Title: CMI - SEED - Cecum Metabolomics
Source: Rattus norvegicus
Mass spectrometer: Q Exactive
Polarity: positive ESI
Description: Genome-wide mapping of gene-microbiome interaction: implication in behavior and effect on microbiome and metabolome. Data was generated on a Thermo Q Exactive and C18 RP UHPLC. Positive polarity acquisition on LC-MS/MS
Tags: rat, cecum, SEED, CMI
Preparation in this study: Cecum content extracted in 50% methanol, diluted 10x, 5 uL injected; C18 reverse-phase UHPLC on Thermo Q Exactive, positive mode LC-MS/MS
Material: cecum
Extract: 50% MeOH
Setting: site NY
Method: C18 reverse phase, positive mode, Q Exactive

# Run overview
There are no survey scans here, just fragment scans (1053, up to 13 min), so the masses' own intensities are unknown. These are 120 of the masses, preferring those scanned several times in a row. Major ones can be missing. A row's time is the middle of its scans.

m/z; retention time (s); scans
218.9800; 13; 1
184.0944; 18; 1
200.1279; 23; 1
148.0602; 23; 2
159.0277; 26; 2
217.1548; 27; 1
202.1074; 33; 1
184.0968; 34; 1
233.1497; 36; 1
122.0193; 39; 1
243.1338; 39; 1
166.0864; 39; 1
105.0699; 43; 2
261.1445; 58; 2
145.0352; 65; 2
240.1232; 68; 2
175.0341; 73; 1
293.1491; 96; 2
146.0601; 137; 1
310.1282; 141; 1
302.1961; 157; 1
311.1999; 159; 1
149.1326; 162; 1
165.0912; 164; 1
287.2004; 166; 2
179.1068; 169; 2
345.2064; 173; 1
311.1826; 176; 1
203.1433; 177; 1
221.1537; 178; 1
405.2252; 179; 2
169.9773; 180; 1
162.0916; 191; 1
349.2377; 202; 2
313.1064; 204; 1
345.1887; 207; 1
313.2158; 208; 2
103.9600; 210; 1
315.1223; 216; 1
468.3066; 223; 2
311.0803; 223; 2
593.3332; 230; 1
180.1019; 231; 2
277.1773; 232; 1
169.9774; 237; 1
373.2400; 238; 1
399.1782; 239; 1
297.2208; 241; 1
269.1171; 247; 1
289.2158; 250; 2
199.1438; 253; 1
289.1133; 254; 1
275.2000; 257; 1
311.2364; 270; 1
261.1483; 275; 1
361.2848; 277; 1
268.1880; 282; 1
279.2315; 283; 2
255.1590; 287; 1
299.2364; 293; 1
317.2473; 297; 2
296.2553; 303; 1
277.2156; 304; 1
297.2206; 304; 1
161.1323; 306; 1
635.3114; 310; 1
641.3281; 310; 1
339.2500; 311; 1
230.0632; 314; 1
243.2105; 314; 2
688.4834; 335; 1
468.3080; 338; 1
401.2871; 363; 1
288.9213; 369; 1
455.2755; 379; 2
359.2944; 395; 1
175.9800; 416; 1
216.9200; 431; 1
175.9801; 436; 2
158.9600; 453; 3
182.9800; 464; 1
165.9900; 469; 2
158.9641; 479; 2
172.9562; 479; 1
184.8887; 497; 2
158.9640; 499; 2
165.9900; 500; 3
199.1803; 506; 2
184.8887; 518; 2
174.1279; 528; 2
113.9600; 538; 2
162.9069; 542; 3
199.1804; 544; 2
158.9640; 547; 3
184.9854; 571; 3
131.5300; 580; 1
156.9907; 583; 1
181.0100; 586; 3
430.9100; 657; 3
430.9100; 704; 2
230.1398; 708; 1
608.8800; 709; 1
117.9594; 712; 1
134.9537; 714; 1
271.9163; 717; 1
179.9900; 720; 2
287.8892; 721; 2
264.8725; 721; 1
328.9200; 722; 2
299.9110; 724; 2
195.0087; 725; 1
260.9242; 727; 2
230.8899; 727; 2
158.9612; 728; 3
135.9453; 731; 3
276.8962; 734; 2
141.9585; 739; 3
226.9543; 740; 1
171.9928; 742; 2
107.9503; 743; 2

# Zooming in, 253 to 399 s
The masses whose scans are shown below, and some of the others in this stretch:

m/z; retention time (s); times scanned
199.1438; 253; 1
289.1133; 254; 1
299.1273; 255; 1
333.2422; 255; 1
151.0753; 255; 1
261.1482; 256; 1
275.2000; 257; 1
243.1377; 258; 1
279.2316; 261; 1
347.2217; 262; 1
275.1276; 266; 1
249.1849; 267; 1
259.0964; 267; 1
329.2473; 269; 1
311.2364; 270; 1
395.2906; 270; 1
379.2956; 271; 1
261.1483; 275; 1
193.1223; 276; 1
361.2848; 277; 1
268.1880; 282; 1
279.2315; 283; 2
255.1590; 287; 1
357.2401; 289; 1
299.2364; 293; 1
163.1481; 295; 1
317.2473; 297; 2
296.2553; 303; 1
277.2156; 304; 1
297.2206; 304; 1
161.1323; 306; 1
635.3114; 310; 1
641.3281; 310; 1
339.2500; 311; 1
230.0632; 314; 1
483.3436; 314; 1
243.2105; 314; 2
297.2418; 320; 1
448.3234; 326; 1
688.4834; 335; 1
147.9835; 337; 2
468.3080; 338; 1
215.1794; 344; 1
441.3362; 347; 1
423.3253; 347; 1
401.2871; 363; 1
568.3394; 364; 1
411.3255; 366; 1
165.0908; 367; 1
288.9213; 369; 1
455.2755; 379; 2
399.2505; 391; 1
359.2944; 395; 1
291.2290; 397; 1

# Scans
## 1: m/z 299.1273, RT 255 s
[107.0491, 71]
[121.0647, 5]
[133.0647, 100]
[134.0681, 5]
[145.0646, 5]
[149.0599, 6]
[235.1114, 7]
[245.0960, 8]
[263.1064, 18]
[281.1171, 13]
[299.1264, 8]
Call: Neutral formula C18H18O4 ([M+H]+); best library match Enterolactone, SMILES C(c1cccc(O)c1)C1COC(=O)C1Cc1cccc(O)c1.
Peaks:
- 107.0491 C7H7O+
- 121.0647 C8H9O+
- 133.0647 C9H9O+
- 145.0646 C10H9O+
- 149.0599 C9H9O2+
- 235.1114 C17H15O+ (CH2O2 + H2O lost)
- 245.0960 C18H13O+ (3 H2O lost)
- 263.1064 C18H15O2+ (2 H2O lost)
- 281.1171 C18H17O3+ (H2O lost)
- 299.1264 precursor

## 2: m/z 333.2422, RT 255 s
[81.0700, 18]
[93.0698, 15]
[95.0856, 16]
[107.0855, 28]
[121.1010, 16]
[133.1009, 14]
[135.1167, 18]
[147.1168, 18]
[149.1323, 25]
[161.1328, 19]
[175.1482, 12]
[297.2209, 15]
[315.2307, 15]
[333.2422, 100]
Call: Ion C21H33O3+, likely [M+H]+ of C21H32O3; structure open. Likely class: Steroids and steroid derivatives.
Peaks:
- 81.0700 C6H9+
- 93.0698 C7H9+
- 95.0856 C7H11+
- 107.0855 C8H11+
- 121.1010 C9H13+
- 133.1009 C10H13+
- 135.1167 C10H15+
- 147.1168 C11H15+
- 149.1323 C11H17+
- 161.1328 C12H17+
- 175.1482 C13H19+
- 297.2209 C21H29O+ (2 H2O lost)
- 315.2307 C21H31O2+ (H2O lost)
- 333.2422 precursor
Structure candidates for C21H32O3 [M+H]+, most likely first:
- 0.10 CC12CCC3C(CCC4CC(O)CCC43C)C1CC=C2C(=O)CO (in silico)
- 0.07 Alfaxalone, CC(=O)C1CCC2C3CCC4CC(O)CCC4(C)C3C(=O)CC12C
- 0.06 CC(=O)C1=CC(O)C2C3CCC4CC(O)CCC4(C)C3CCC12C
- 0.04 CC(=O)C1CC2C3CCC4CC(O)CCC4(C)C3CCC2(C)C1=O
- 0.03 CC(=O)C12OC1CC1C3CCC4CC(O)CCC4(C)C3CCC12C
- 0.70 something else

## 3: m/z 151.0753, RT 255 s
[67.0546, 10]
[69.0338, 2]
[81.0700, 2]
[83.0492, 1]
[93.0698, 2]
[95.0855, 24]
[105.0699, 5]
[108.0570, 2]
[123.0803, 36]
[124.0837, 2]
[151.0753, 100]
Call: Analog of 4-Methylcatechol (Cc1ccc(O)c(O)c1); mass difference +26.0157, +C2H2. Ion C9H11O2+, neutral C9H10O2. Probably C2H2 more (two carbons and a double bond); the site is not known. The scaffold is a hypothesis.
Peaks:
- 67.0546 C5H7+ (C4H4O2 lost)
- 69.0338 C4H5O+ (C5H6O lost)
- 81.0700 C6H9+ (C3H2O2 lost)
- 83.0492 C5H7O+ (C4H4O lost)
- 93.0698 C7H9+ (C2H2O2 lost)
- 95.0855 C7H11+ (C2O2 lost)
- 105.0699 C8H9+ (CH2O2 lost)
- 123.0803 C8H11O+ (CO lost)
- 151.0753 precursor

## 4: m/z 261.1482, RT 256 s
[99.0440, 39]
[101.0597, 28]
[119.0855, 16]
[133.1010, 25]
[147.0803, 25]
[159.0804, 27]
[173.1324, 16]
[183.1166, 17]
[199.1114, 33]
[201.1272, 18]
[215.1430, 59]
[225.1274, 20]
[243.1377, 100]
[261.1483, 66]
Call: Ion C16H21O3+, likely [M+H]+ of C16H20O3; structure open.
Peaks:
- 99.0440 C5H7O2+
- 101.0597 C5H9O2+
- 119.0855 C9H11+
- 133.1010 C10H13+
- 147.0803 C10H11O+
- 159.0804 C11H11O+
- 173.1324 C13H17+ (C3H4O3 lost)
- 183.1166 C14H15+ (C2H6O3 lost)
- 199.1114 C14H15O+ (C2H6O2 lost)
- 201.1272 C14H17O+ (C2H4O2 lost)
- 215.1430 C15H19O+ (CH2O2 lost)
- 225.1274 C16H17O+ (2 H2O lost)
- 243.1377 C16H19O2+ (H2O lost)
- 261.1483 precursor
Structure candidates, most likely first:
- 0.07 CC(O)C=CC1C=CC(=O)C1=CCCCCCC(=O)O as [M+H-H2O]+
- 0.05 CC=CCC1C=CC(=O)C1=CCC1CCCC(=O)O1 as [M+H]+
- 0.88 something else

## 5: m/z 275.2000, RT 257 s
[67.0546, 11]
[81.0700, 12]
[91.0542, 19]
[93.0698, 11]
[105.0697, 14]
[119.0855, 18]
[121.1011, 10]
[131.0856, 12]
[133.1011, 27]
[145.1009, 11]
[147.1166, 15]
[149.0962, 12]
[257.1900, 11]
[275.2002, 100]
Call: Composition C18H27O2+; not identified further.
Peaks:
- 67.0546 C5H7+
- 81.0700 C6H9+
- 91.0542 C7H7+
- 93.0698 C7H9+
- 105.0697 C8H9+
- 119.0855 C9H11+
- 121.1011 C9H13+
- 131.0856 C10H11+
- 133.1011 C10H13+
- 145.1009 C11H13+
- 147.1166 C11H15+
- 149.0962 C10H13O+
- 257.1900 C18H25O+ (H2O lost)
- 275.2002 precursor

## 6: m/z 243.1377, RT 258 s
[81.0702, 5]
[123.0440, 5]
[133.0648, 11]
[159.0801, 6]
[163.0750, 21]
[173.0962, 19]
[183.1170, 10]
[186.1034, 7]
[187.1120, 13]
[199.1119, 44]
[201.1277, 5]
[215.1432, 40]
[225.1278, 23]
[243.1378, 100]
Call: Appears at about the same time as scan 4, and together they fit one molecule, C16H20O3, as [M+H]+ there and [M+H-H2O]+ here. The ion is then C16H19O2+.
Peaks:
- 81.0702 C6H9+
- 123.0440 C7H7O2+
- 133.0648 C9H9O+
- 159.0801 C11H11O+ (C5H8O lost)
- 163.0750 C10H11O2+ (C6H8 lost)
- 173.0962 C12H13O+ (C4H6O lost)
- 183.1170 C14H15+ (C2H4O2 lost)
- 186.1034 C13H14O+•
- 187.1120 C13H15O+ (C3H4O lost)
- 199.1119 C14H15O+ (C2H4O lost)
- 201.1277 C14H17O+ (C2H2O lost)
- 215.1432 C15H19O+ (CO lost)
- 225.1278 C16H17O+ (H2O lost)
- 243.1378 precursor

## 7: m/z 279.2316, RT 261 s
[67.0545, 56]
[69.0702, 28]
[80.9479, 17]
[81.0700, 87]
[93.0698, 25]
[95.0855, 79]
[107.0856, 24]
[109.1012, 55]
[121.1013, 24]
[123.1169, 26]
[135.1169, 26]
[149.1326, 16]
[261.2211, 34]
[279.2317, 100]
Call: Composition C18H31O2+; not identified further. Likely class: Fatty Acyls.
Peaks:
- 67.0545 C5H7+
- 69.0702 C5H9+
- 81.0700 C6H9+
- 93.0698 C7H9+
- 95.0855 C7H11+
- 107.0856 C8H11+
- 109.1012 C8H13+
- 121.1013 C9H13+
- 123.1169 C9H15+
- 135.1169 C10H15+
- 149.1326 C11H17+
- 261.2211 C18H29O+ (H2O lost)
- 279.2317 precursor

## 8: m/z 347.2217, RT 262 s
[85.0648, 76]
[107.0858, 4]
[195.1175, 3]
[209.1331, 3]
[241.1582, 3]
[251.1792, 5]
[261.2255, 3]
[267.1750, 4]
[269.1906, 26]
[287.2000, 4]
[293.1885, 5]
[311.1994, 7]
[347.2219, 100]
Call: Ion C21H31O4+, likely [M+H]+ of C21H30O4; structure open. Likely class: Steroids and steroid derivatives.
Peaks:
- 85.0648 C5H9O+
- 107.0858 C8H11+
- 241.1582 C17H21O+
- 251.1792 C19H23+
- 267.1750 C19H23O+
- 269.1906 C19H25O+ (C2H6O3 lost)
- 287.2000 C19H27O2+ (C2H4O2 lost)
- 311.1994 C21H27O2+ (2 H2O lost)
- 347.2219 precursor
Structure candidates for C21H30O4 [M+H]+, most likely first:
- 0.11 CC(=O)C1CCC2C3=CC(=O)C4CC(O)CCC4(C)C3C(O)CC12C
- 0.06 CC(=O)C1CCC2C3=CC(=O)C4CC(O)C(O)CC4(C)C3CCC12C
- 0.05 CC(=O)C1CCC2C3C(=O)C=C4CC(O)CCC4(C)C3C(O)CC12C
- 0.04 CC(=O)C1CCC2C3CC(O)C4=CC(=O)CC(O)C4(C)C3CCC12C
- 0.74 something else

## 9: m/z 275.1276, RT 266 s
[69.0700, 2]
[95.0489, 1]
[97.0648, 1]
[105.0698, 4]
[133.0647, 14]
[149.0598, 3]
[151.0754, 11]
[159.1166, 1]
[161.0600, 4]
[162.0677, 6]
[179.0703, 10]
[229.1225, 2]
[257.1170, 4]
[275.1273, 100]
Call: Composition C16H19O4+; not identified further.
Peaks:
- 69.0700 C5H9+
- 95.0489 C6H7O+
- 97.0648 C6H9O+
- 105.0698 C8H9+
- 133.0647 C9H9O+
- 149.0598 C9H9O2+
- 151.0754 C9H11O2+
- 159.1166 C12H15+
- 161.0600 C10H9O2+
- 162.0677 C10H10O2+•
- 179.0703 C10H11O3+ (C6H8O lost)
- 229.1225 C15H17O2+ (CH2O2 lost)
- 257.1170 C16H17O3+ (H2O lost)
- 275.1273 precursor

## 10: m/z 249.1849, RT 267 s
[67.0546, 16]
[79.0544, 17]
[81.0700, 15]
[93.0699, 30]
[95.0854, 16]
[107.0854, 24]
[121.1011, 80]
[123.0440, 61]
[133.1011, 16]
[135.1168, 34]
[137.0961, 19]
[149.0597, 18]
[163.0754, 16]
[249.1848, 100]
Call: Composition C16H25O2+; not identified further.
Peaks:
- 67.0546 C5H7+
- 79.0544 C6H7+
- 81.0700 C6H9+
- 93.0699 C7H9+
- 95.0854 C7H11+
- 107.0854 C8H11+
- 121.1011 C9H13+
- 123.0440 C7H7O2+
- 133.1011 C10H13+
- 135.1168 C10H15+
- 137.0961 C9H13O+
- 149.0597 C9H9O2+
- 163.0754 C10H11O2+ (C6H14 lost)
- 249.1848 precursor

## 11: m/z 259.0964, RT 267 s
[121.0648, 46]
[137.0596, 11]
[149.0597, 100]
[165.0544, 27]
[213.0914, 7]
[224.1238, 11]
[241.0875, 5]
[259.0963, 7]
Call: C15H14O4, seen as [M+H]+; assigned to O-Desmethylangolensin, CC(C(=O)c1ccc(O)cc1O)c1ccc(O)cc1. Likely class: Stilbenes.
Peaks:
- 121.0648 C8H9O+
- 137.0596 C8H9O2+
- 149.0597 C9H9O2+
- 165.0544 C9H9O3+ (C6H6O lost)
- 213.0914 C14H13O2+ (CH2O2 lost)
- 259.0963 precursor
Structure candidates for C15H14O4 [M+H]+, most likely first:
- 0.97 O-Desmethylangolensin, CC(C(=O)c1ccc(O)cc1O)c1ccc(O)cc1
- 0.03 something else

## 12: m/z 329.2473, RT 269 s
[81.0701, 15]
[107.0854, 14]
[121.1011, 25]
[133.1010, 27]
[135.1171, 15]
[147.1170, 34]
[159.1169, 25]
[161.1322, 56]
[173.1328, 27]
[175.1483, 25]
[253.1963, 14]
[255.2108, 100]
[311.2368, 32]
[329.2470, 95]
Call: Composition C22H33O2+; not identified further. Likely class: Steroids and steroid derivatives.
Peaks:
- 81.0701 C6H9+
- 107.0854 C8H11+
- 121.1011 C9H13+
- 133.1010 C10H13+
- 135.1171 C10H15+
- 147.1170 C11H15+
- 159.1169 C12H15+
- 161.1322 C12H17+
- 173.1328 C13H17+
- 175.1483 C13H19+
- 255.2108 C19H27+ (C3H6O2 lost)
- 311.2368 C22H31O+ (H2O lost)
- 329.2470 precursor

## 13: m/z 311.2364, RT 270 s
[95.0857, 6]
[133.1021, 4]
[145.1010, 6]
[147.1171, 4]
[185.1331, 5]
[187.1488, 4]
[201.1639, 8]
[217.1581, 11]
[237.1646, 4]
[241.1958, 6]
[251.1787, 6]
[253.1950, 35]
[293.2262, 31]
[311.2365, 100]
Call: Composition C22H31O+; not identified further.
Peaks:
- 95.0857 C7H11+
- 133.1021 C10H13+
- 145.1010 C11H13+
- 147.1171 C11H15+
- 185.1331 C14H17+
- 187.1488 C14H19+
- 201.1639 C15H21+
- 217.1581 C15H21O+ (C7H10 lost)
- 237.1646 C18H21+ (C4H10O lost)
- 241.1958 C18H25+ (C4H6O lost)
- 251.1787 C19H23+ (C3H8O lost)
- 253.1950 C19H25+ (C3H6O lost)
- 293.2262 C22H29+ (H2O lost)
- 311.2365 precursor

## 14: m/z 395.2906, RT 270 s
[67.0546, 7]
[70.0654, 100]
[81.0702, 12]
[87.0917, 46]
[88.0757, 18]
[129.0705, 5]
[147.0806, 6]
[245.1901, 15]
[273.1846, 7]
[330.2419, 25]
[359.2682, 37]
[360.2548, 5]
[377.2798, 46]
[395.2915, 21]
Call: Ion C22H39N2O4+, likely [M+H]+ of C22H38N2O4; structure open.
Peaks:
- 67.0546 C5H7+
- 70.0654 C4H8N+
- 81.0702 C6H9+
- 87.0917 C4H11N2+
- 88.0757 C4H10NO+
- 129.0705 C10H9+
- 147.0806 C10H11O+
- 245.1901 C17H25O+
- 330.2419 C21H32NO2+
- 359.2682 C22H35N2O2+ (2 H2O lost)
- 377.2798 C22H37N2O3+ (H2O lost)
- 395.2915 precursor

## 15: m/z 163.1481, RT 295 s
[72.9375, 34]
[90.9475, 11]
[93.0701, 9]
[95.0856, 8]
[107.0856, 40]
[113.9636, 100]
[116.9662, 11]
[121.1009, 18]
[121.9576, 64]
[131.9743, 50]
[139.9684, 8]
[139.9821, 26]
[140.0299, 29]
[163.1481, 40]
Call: Composition C12H19+; not identified further. This scan alone may not settle the call. Some main peaks are unassigned, so the spectrum may be mixed.

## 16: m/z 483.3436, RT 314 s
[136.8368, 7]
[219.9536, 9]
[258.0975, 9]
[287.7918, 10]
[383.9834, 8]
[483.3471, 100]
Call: Ion formula probably C29H48NaO4+. This scan alone may not settle the call.

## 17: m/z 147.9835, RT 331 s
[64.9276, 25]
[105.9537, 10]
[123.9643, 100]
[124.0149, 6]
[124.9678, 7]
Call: Likely inorganic or metal-containing ion.

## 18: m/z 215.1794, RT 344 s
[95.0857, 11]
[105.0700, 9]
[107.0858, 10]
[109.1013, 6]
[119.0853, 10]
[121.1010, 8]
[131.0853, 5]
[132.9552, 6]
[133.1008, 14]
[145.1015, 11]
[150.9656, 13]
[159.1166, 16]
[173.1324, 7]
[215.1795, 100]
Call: Ion formula probably C16H23+.
Peaks:
- 95.0857 C7H11+
- 105.0700 C8H9+
- 107.0858 C8H11+
- 109.1013 C8H13+
- 119.0853 C9H11+ (C7H12 lost)
- 121.1010 C9H13+ (C7H10 lost)
- 131.0853 C10H11+ (C6H12 lost)
- 133.1008 C10H13+ (C6H10 lost)
- 145.1015 C11H13+ (C5H10 lost)
- 159.1166 C12H15+ (C4H8 lost)
- 173.1324 C13H17+ (C3H6 lost)
- 215.1795 precursor

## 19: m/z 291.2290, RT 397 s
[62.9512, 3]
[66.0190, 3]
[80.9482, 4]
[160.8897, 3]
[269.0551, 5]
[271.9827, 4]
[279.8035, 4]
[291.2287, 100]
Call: Ion formula probably C17H32NaO2+. This ion alone may not settle the call.

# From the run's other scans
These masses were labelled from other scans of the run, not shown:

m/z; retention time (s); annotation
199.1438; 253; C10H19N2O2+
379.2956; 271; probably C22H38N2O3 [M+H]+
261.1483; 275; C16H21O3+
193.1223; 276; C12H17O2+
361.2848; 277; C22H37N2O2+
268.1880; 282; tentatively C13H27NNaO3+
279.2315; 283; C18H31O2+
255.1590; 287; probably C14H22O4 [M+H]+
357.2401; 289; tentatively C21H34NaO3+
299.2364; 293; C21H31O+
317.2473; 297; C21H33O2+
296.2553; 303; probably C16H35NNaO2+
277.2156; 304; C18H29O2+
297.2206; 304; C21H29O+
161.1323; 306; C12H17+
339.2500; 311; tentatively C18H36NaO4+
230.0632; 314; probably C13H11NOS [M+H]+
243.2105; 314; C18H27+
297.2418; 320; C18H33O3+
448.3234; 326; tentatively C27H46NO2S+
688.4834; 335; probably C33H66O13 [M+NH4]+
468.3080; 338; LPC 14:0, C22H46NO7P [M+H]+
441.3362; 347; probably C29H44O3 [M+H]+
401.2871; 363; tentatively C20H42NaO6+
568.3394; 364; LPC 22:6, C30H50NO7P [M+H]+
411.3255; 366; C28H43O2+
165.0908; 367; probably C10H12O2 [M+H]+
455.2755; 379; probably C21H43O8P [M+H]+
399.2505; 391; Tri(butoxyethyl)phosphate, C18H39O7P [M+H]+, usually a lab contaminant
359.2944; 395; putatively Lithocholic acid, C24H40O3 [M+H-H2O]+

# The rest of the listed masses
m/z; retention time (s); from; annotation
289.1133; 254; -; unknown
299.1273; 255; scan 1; putatively Enterolactone, C18H18O4 [M+H]+
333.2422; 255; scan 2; probably C21H32O3 [M+H]+
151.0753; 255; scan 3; C9H11O2+
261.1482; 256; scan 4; probably C16H20O3 [M+H]+
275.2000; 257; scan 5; C18H27O2+
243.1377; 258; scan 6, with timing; probably [M+H-H2O]+ of the molecule that gives 261.1482 (C16H20O3)
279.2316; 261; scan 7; C18H31O2+
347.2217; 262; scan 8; probably C21H30O4 [M+H]+
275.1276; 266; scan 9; C16H19O4+
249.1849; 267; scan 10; C16H25O2+
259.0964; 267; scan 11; O-Desmethylangolensin, C15H14O4 [M+H]+
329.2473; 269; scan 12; C22H33O2+
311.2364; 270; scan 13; C22H31O+
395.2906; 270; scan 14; probably C22H38N2O4 [M+H]+
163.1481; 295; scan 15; probably C12H19+ (the spectrum may be mixed)
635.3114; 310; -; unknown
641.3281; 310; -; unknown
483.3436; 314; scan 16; tentatively C29H48NaO4+
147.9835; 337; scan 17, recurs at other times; probably an inorganic or metal-containing ion (perhaps background, or a peak's tail)
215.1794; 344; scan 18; tentatively C16H23+
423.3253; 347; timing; probably [M+H-H2O]+ of the molecule that gives 441.3362 (C29H44O3)
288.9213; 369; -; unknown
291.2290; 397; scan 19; tentatively C17H32NaO2+

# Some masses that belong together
- At 256 s, 2 masses probably come from one molecule, C16H20O3: 261.1482 [M+H]+ and 243.1377 [M+H-H2O]+.
- At 347 s, 2 masses probably come from one molecule, C29H44O3: 441.3362 [M+H]+ and 423.3253 [M+H-H2O]+.